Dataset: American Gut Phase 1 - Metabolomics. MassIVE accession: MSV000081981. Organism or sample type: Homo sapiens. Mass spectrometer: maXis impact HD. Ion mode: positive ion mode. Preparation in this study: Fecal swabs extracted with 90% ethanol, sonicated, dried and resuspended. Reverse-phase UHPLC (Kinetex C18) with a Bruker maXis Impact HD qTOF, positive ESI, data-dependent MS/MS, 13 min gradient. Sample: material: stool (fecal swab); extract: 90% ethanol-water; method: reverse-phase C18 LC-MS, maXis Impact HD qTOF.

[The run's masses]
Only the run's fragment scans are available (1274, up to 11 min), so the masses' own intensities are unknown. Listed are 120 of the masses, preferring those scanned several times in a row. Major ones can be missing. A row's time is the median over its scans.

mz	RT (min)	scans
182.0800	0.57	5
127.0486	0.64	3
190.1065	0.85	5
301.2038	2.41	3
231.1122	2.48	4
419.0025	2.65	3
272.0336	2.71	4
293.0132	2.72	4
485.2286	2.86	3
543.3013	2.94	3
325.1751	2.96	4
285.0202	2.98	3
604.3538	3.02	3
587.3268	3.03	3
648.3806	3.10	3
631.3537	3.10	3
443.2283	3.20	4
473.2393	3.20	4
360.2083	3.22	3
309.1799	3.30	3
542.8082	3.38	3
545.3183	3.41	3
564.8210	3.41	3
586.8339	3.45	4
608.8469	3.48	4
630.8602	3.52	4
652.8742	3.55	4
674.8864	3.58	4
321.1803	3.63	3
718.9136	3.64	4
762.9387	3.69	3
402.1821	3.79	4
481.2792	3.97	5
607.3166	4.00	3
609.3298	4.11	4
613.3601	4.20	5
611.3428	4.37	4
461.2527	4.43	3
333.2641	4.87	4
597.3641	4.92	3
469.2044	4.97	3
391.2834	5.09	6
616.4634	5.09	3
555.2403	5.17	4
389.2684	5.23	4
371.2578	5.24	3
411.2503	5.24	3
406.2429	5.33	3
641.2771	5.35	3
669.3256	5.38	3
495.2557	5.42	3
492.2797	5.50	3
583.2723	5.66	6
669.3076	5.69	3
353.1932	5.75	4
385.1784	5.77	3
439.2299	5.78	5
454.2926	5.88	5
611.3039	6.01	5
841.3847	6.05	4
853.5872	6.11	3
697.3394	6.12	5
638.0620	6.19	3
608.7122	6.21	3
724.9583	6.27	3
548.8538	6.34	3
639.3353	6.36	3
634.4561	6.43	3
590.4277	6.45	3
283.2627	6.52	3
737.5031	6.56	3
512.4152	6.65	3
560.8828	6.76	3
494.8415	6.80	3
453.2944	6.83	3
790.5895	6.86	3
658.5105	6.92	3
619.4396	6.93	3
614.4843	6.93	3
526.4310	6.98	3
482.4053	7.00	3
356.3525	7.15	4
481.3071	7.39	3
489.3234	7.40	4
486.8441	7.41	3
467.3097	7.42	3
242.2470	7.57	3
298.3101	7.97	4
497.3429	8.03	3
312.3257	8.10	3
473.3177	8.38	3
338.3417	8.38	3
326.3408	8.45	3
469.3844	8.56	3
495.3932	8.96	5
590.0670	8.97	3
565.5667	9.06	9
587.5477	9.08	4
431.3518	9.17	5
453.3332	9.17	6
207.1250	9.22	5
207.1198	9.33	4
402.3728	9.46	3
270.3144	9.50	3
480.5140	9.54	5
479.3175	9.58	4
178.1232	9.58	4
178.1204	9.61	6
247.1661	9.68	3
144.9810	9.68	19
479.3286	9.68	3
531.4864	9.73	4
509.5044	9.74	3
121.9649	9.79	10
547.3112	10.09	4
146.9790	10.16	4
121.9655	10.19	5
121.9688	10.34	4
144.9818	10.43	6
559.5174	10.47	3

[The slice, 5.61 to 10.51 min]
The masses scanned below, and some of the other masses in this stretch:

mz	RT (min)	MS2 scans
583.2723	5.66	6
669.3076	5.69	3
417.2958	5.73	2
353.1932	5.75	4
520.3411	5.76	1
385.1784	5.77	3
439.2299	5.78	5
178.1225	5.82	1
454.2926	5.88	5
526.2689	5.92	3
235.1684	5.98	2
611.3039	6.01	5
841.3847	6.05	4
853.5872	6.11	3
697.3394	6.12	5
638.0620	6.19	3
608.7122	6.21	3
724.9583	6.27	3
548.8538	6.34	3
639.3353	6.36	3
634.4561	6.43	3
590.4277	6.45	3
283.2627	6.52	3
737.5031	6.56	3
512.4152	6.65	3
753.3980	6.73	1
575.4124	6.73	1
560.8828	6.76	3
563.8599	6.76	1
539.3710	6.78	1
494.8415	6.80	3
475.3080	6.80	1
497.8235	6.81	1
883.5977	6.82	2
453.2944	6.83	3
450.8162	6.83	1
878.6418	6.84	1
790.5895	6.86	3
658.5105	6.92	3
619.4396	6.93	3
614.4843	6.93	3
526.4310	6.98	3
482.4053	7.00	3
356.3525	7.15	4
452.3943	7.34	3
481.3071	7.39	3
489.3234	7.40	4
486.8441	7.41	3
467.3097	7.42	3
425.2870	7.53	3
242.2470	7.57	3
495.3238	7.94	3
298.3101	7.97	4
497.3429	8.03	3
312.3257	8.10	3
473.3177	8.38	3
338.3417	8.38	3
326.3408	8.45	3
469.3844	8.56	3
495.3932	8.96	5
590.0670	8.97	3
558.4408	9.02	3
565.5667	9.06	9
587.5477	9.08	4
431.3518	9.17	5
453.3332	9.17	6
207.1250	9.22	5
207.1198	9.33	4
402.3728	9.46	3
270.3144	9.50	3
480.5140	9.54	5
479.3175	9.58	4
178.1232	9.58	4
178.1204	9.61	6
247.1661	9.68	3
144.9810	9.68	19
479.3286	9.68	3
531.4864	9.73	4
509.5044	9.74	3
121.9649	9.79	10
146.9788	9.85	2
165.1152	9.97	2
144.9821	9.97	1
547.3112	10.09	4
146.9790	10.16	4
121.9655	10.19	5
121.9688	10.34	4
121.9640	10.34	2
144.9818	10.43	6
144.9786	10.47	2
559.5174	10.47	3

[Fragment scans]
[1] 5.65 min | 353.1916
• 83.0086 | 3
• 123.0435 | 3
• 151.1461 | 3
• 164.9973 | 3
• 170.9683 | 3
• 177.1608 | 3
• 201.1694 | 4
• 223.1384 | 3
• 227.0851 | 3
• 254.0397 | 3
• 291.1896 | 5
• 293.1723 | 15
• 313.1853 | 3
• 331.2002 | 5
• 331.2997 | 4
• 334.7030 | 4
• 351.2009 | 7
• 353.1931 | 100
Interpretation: Ion formula probably C17H30NaO6+. This scan alone may not settle the call.

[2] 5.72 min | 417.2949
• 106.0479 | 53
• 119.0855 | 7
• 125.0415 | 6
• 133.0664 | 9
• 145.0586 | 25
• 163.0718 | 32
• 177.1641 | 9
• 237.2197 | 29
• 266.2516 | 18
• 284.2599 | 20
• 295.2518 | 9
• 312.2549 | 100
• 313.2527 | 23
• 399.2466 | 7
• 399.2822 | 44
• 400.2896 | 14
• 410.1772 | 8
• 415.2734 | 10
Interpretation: Ion formula probably C21H41N2O6+. This scan alone may not settle the call.

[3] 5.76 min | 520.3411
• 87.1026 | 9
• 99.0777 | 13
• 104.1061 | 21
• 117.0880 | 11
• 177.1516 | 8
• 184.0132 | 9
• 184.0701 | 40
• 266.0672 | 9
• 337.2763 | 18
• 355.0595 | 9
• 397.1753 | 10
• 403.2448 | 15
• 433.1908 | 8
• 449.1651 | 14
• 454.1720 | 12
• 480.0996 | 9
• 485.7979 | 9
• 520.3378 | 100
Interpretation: Ion formula probably C26H51NO7P+.

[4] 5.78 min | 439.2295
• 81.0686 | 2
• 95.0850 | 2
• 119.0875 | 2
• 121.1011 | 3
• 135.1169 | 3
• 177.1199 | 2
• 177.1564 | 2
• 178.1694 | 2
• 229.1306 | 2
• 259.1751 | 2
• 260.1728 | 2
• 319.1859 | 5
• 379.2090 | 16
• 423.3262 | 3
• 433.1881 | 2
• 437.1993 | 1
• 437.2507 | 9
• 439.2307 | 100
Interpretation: Ion formula probably C21H36NaO8+.
Fragment ions:
- 439.2307 = C21H36NaO8+ (precursor)
- 379.2090 = C19H32NaO6+ (C2H4O2 lost)
- 319.1859 = C17H28NaO4+
- 135.1169 = C10H15+
- 121.1011 = C9H13+
- 95.0850 = C7H11+

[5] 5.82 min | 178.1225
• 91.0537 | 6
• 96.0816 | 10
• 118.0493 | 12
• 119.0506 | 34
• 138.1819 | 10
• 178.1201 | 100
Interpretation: Low-mass fragments fit 91.0537 C7H7+. Often a marker: 91.0537 (benzyl or tropylium); isomers are possible. No confident formula. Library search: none.

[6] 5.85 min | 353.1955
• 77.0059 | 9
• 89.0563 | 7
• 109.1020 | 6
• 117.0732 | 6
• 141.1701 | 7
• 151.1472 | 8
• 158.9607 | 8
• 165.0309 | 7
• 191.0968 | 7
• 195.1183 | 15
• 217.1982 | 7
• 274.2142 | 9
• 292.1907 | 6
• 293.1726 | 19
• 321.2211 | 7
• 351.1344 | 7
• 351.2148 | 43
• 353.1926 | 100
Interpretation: Ion formula probably C17H30NaO6+. This scan alone may not settle the call.

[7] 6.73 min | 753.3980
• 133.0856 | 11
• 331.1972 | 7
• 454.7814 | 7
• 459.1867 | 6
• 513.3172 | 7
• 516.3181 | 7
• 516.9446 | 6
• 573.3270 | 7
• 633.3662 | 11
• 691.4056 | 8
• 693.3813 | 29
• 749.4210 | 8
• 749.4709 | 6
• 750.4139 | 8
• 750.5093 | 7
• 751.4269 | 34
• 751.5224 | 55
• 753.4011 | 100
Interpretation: No confident formula. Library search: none.

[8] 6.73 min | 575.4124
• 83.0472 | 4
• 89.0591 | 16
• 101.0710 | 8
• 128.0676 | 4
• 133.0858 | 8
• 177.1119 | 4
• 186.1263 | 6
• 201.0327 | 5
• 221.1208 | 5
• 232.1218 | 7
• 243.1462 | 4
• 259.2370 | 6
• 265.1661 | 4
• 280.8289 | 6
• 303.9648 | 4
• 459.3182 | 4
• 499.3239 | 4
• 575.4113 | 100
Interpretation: Ion formula probably C29H60NaO9+. Another ion of the same compound would help confirm this.

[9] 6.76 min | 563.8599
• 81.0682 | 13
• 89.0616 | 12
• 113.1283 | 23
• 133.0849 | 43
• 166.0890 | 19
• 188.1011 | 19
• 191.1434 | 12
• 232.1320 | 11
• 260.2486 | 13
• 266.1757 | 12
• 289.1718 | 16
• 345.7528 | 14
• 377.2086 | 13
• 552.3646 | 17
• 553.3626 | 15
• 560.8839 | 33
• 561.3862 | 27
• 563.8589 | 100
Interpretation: No confident formula. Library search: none.

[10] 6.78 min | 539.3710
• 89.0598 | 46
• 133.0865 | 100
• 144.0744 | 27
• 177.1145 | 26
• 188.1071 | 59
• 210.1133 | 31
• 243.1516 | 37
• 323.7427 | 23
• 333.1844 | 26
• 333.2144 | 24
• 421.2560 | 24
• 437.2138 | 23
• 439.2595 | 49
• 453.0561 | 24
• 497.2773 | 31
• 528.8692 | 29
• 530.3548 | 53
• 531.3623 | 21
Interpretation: Low-mass fragments fit 133.0865 C6H13O3+, 89.0598 C4H9O2+. Often a marker: 133.0865 (polyethylene glycol unit), 89.0598 (polyethylene glycol unit); isomers are possible. No confident formula. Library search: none.

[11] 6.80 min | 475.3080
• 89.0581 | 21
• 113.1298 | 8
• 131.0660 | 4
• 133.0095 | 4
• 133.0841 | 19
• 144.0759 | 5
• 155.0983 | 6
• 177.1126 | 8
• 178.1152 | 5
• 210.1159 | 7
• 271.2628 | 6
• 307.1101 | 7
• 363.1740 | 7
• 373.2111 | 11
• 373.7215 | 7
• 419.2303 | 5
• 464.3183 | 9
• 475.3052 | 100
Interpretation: Ion formula probably C28H43O6+. This scan alone may not settle the call.

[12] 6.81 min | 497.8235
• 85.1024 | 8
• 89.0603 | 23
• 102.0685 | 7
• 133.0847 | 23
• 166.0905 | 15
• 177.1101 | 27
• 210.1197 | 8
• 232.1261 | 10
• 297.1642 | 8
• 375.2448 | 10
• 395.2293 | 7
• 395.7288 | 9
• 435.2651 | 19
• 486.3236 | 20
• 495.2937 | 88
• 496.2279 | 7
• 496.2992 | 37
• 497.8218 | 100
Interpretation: Low-mass fragments fit 89.0603 C4H9O2+. Often a marker: 89.0603 (polyethylene glycol unit); isomers are possible. No confident formula. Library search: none.

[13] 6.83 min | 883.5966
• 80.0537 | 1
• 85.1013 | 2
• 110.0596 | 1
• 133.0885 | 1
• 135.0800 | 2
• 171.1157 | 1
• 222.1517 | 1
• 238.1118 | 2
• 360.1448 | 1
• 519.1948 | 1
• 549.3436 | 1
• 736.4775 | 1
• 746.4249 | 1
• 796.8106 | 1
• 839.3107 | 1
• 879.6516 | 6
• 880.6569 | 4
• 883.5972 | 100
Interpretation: Ion formula probably C43H88NaO16+. Another ion of the same compound would help confirm this.

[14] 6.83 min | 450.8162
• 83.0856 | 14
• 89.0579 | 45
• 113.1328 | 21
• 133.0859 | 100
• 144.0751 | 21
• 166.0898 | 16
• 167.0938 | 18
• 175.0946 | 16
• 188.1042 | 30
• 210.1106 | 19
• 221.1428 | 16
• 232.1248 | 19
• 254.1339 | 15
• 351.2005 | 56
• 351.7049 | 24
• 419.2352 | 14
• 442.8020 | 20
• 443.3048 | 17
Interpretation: Low-mass fragments fit 133.0859 C6H13O3+, 113.1328 C8H17+, 83.0856 C6H11+. Often a marker: 133.0859 (polyethylene glycol unit); isomers are possible. No confident formula. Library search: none.

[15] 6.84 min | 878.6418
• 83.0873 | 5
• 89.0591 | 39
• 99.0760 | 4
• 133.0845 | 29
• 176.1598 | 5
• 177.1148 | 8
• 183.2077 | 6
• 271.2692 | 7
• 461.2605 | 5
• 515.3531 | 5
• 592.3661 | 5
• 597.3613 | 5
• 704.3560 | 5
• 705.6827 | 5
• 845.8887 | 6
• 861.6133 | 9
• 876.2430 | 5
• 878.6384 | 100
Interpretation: Ion formula probably C43H92NO16+.

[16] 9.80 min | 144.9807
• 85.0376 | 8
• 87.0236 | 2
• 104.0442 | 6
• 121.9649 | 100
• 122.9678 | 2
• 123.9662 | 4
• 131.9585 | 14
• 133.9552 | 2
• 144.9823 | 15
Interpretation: Likely inorganic or metal-containing ion.

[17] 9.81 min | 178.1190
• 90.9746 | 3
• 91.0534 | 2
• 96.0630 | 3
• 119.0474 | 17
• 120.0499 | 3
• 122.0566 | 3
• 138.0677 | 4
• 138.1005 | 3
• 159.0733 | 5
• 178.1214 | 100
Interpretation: Ion formula probably C9H17NNaO+. This scan alone may not settle the call.
Fragment ions:
- 178.1214 = C9H17NNaO+ (precursor)
- 122.0566 = C5H9NNaO+ (C4H8 lost)
- 119.0474 = C6H8NaO+ (C3H9N lost)
- 91.0534 = C7H7+

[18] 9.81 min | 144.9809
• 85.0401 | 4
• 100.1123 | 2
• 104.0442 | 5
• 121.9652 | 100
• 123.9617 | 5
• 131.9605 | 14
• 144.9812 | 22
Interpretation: Ion formula probably C2H7ClO3P+. This scan alone may not settle the call. Much of the strong signal is not assigned to this ion.

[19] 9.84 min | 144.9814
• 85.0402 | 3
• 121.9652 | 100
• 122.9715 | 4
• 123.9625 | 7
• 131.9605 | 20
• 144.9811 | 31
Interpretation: Likely inorganic or metal-containing ion.

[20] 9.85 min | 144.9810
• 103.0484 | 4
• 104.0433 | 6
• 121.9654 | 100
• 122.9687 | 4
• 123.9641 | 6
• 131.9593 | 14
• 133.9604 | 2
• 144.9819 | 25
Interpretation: Likely inorganic or metal-containing ion.

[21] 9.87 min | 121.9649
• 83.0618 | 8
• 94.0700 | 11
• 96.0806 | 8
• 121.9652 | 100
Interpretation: Likely inorganic or metal-containing ion. This scan alone may not settle the call.

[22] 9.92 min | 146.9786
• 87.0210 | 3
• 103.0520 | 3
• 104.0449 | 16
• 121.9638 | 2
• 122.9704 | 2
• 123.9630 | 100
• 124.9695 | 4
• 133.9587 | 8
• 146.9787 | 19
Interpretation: Likely inorganic or metal-containing ion.

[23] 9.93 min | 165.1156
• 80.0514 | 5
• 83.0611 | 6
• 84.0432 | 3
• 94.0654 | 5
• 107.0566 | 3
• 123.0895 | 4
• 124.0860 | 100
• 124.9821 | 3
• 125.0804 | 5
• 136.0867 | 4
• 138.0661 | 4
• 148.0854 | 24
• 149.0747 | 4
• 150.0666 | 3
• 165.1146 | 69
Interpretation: Low-mass fragments fit 94.0654 C6H8N+, 83.0611 C4H7N2+. No confident formula. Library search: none.

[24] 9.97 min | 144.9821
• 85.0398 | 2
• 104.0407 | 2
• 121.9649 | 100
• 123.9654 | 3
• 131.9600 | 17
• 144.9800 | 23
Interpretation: Likely inorganic or metal-containing ion.

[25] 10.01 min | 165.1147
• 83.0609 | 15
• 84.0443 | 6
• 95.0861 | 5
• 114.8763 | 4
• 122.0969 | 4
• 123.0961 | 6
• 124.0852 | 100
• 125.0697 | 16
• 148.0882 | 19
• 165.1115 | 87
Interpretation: Precursor loses NH3 to 148.0882. Low-mass fragments fit 95.0861 C7H11+, 83.0609 C4H7N2+. No confident formula. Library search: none.

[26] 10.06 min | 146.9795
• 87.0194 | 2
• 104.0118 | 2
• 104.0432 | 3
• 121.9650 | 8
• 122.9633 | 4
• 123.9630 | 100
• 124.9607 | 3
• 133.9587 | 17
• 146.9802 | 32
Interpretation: Likely inorganic or metal-containing ion.

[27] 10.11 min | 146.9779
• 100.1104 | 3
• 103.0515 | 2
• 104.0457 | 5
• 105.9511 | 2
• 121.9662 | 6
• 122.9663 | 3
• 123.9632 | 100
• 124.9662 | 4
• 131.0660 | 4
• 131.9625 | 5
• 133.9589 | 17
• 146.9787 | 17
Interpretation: Likely inorganic or metal-containing ion.

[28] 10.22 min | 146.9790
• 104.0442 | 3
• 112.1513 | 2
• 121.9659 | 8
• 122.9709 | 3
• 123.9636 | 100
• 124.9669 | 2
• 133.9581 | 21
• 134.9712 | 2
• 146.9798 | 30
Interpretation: Likely inorganic or metal-containing ion.

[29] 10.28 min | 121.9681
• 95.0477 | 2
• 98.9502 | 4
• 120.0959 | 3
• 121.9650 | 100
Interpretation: Likely inorganic or metal-containing ion. This scan alone may not settle the call.

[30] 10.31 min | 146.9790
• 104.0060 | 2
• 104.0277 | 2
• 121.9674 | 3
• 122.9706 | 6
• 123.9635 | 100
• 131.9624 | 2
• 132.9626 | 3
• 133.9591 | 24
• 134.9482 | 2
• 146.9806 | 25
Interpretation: Likely inorganic or metal-containing ion.

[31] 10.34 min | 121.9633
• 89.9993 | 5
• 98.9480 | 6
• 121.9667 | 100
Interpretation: Likely inorganic or metal-containing ion. This scan alone may not settle the call.

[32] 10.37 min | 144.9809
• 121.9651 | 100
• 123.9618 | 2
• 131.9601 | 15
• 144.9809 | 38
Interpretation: Likely inorganic or metal-containing ion.

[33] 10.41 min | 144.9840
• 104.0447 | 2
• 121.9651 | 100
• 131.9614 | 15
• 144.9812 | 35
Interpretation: Ion formula probably C5H2N2NaS+. This scan alone may not settle the call. Much of the strong signal is not assigned to this ion.

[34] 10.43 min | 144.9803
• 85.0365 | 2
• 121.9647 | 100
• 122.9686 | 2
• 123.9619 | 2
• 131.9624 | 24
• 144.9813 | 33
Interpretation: Likely inorganic or metal-containing ion.

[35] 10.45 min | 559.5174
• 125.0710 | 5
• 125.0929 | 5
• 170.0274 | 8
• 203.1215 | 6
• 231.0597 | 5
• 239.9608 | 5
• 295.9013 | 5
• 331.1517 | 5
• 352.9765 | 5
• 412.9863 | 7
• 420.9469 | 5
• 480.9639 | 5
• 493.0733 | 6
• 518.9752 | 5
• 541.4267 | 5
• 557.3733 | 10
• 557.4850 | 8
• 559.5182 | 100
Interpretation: Ion formula probably C34H68N2NaO2+. Another ion of the same compound would help confirm this.

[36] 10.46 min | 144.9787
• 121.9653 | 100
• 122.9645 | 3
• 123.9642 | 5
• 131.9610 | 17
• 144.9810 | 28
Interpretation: Likely inorganic or metal-containing ion.

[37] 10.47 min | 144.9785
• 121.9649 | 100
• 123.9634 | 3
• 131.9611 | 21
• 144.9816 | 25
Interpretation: Likely inorganic or metal-containing ion. This scan alone may not settle the call.

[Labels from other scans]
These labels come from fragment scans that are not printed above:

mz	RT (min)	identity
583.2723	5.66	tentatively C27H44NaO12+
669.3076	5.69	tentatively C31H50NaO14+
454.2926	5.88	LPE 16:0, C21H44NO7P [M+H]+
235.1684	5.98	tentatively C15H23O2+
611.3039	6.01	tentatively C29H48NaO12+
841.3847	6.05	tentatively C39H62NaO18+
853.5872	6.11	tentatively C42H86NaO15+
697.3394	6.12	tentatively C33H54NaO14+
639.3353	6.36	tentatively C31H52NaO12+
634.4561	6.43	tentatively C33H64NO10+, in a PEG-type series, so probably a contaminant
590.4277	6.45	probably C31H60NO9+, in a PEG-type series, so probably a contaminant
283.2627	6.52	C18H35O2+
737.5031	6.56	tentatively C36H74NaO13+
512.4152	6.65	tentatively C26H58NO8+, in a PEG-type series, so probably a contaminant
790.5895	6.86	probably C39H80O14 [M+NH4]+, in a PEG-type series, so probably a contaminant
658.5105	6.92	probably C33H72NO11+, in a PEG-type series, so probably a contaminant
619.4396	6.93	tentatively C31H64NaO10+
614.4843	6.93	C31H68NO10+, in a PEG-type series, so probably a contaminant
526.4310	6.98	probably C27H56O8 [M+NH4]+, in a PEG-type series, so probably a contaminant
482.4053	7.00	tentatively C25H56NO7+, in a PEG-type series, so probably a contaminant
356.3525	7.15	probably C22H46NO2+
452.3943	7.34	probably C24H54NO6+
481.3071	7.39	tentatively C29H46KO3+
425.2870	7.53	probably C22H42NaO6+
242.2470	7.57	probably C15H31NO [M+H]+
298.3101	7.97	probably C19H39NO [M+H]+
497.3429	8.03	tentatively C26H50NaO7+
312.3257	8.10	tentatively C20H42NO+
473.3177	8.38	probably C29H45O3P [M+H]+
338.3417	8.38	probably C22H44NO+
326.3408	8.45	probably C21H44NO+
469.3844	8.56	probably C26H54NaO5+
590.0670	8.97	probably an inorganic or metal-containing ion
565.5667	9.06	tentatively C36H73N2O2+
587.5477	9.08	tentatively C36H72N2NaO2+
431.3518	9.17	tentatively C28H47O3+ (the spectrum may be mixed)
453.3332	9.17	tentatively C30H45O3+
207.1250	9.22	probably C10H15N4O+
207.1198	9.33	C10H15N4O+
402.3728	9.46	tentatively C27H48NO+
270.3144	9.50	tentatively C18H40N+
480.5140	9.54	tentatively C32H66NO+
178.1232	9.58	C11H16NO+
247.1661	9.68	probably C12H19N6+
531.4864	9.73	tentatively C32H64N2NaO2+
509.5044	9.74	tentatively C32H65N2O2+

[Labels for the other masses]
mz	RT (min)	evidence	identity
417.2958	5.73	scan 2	tentatively C21H41N2O6+
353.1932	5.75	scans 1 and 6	tentatively C17H30NaO6+
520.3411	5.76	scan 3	tentatively C26H51NO7P+
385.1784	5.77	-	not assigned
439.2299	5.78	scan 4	tentatively C21H36NaO8+
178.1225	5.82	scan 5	not assigned
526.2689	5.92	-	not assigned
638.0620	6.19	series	probably an ethoxylated polymer, in a series 44.026 Da apart in neutral mass
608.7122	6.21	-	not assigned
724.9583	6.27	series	probably an ethoxylated polymer, in a series 44.026 Da apart in neutral mass
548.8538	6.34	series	probably an ethoxylated polymer, in a series 44.026 Da apart in neutral mass
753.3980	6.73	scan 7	not assigned
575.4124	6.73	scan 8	tentatively C29H60NaO9+
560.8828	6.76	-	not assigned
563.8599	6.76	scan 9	not assigned
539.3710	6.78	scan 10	not assigned
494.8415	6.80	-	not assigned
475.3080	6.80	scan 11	tentatively C28H43O6+
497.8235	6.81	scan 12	not assigned
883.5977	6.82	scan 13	tentatively C43H88NaO16+
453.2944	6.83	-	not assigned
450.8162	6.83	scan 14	not assigned
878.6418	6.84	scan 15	tentatively C43H92NO16+, in a PEG-type series, so probably a contaminant
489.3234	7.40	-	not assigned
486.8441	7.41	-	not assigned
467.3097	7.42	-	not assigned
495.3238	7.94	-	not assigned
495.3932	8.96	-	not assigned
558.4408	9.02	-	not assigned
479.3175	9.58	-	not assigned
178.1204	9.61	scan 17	tentatively C9H17NNaO+
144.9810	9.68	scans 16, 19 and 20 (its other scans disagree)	probably an inorganic or metal-containing ion
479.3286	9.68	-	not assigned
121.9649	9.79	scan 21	probably an inorganic or metal-containing ion
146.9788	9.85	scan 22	probably an inorganic or metal-containing ion
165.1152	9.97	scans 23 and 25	not assigned
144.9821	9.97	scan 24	probably an inorganic or metal-containing ion
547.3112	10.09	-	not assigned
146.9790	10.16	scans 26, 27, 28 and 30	probably an inorganic or metal-containing ion
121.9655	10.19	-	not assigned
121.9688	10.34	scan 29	probably an inorganic or metal-containing ion
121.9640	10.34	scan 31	probably an inorganic or metal-containing ion
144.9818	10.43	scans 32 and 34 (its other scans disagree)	probably an inorganic or metal-containing ion
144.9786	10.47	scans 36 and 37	probably an inorganic or metal-containing ion
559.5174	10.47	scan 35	tentatively C34H68N2NaO2+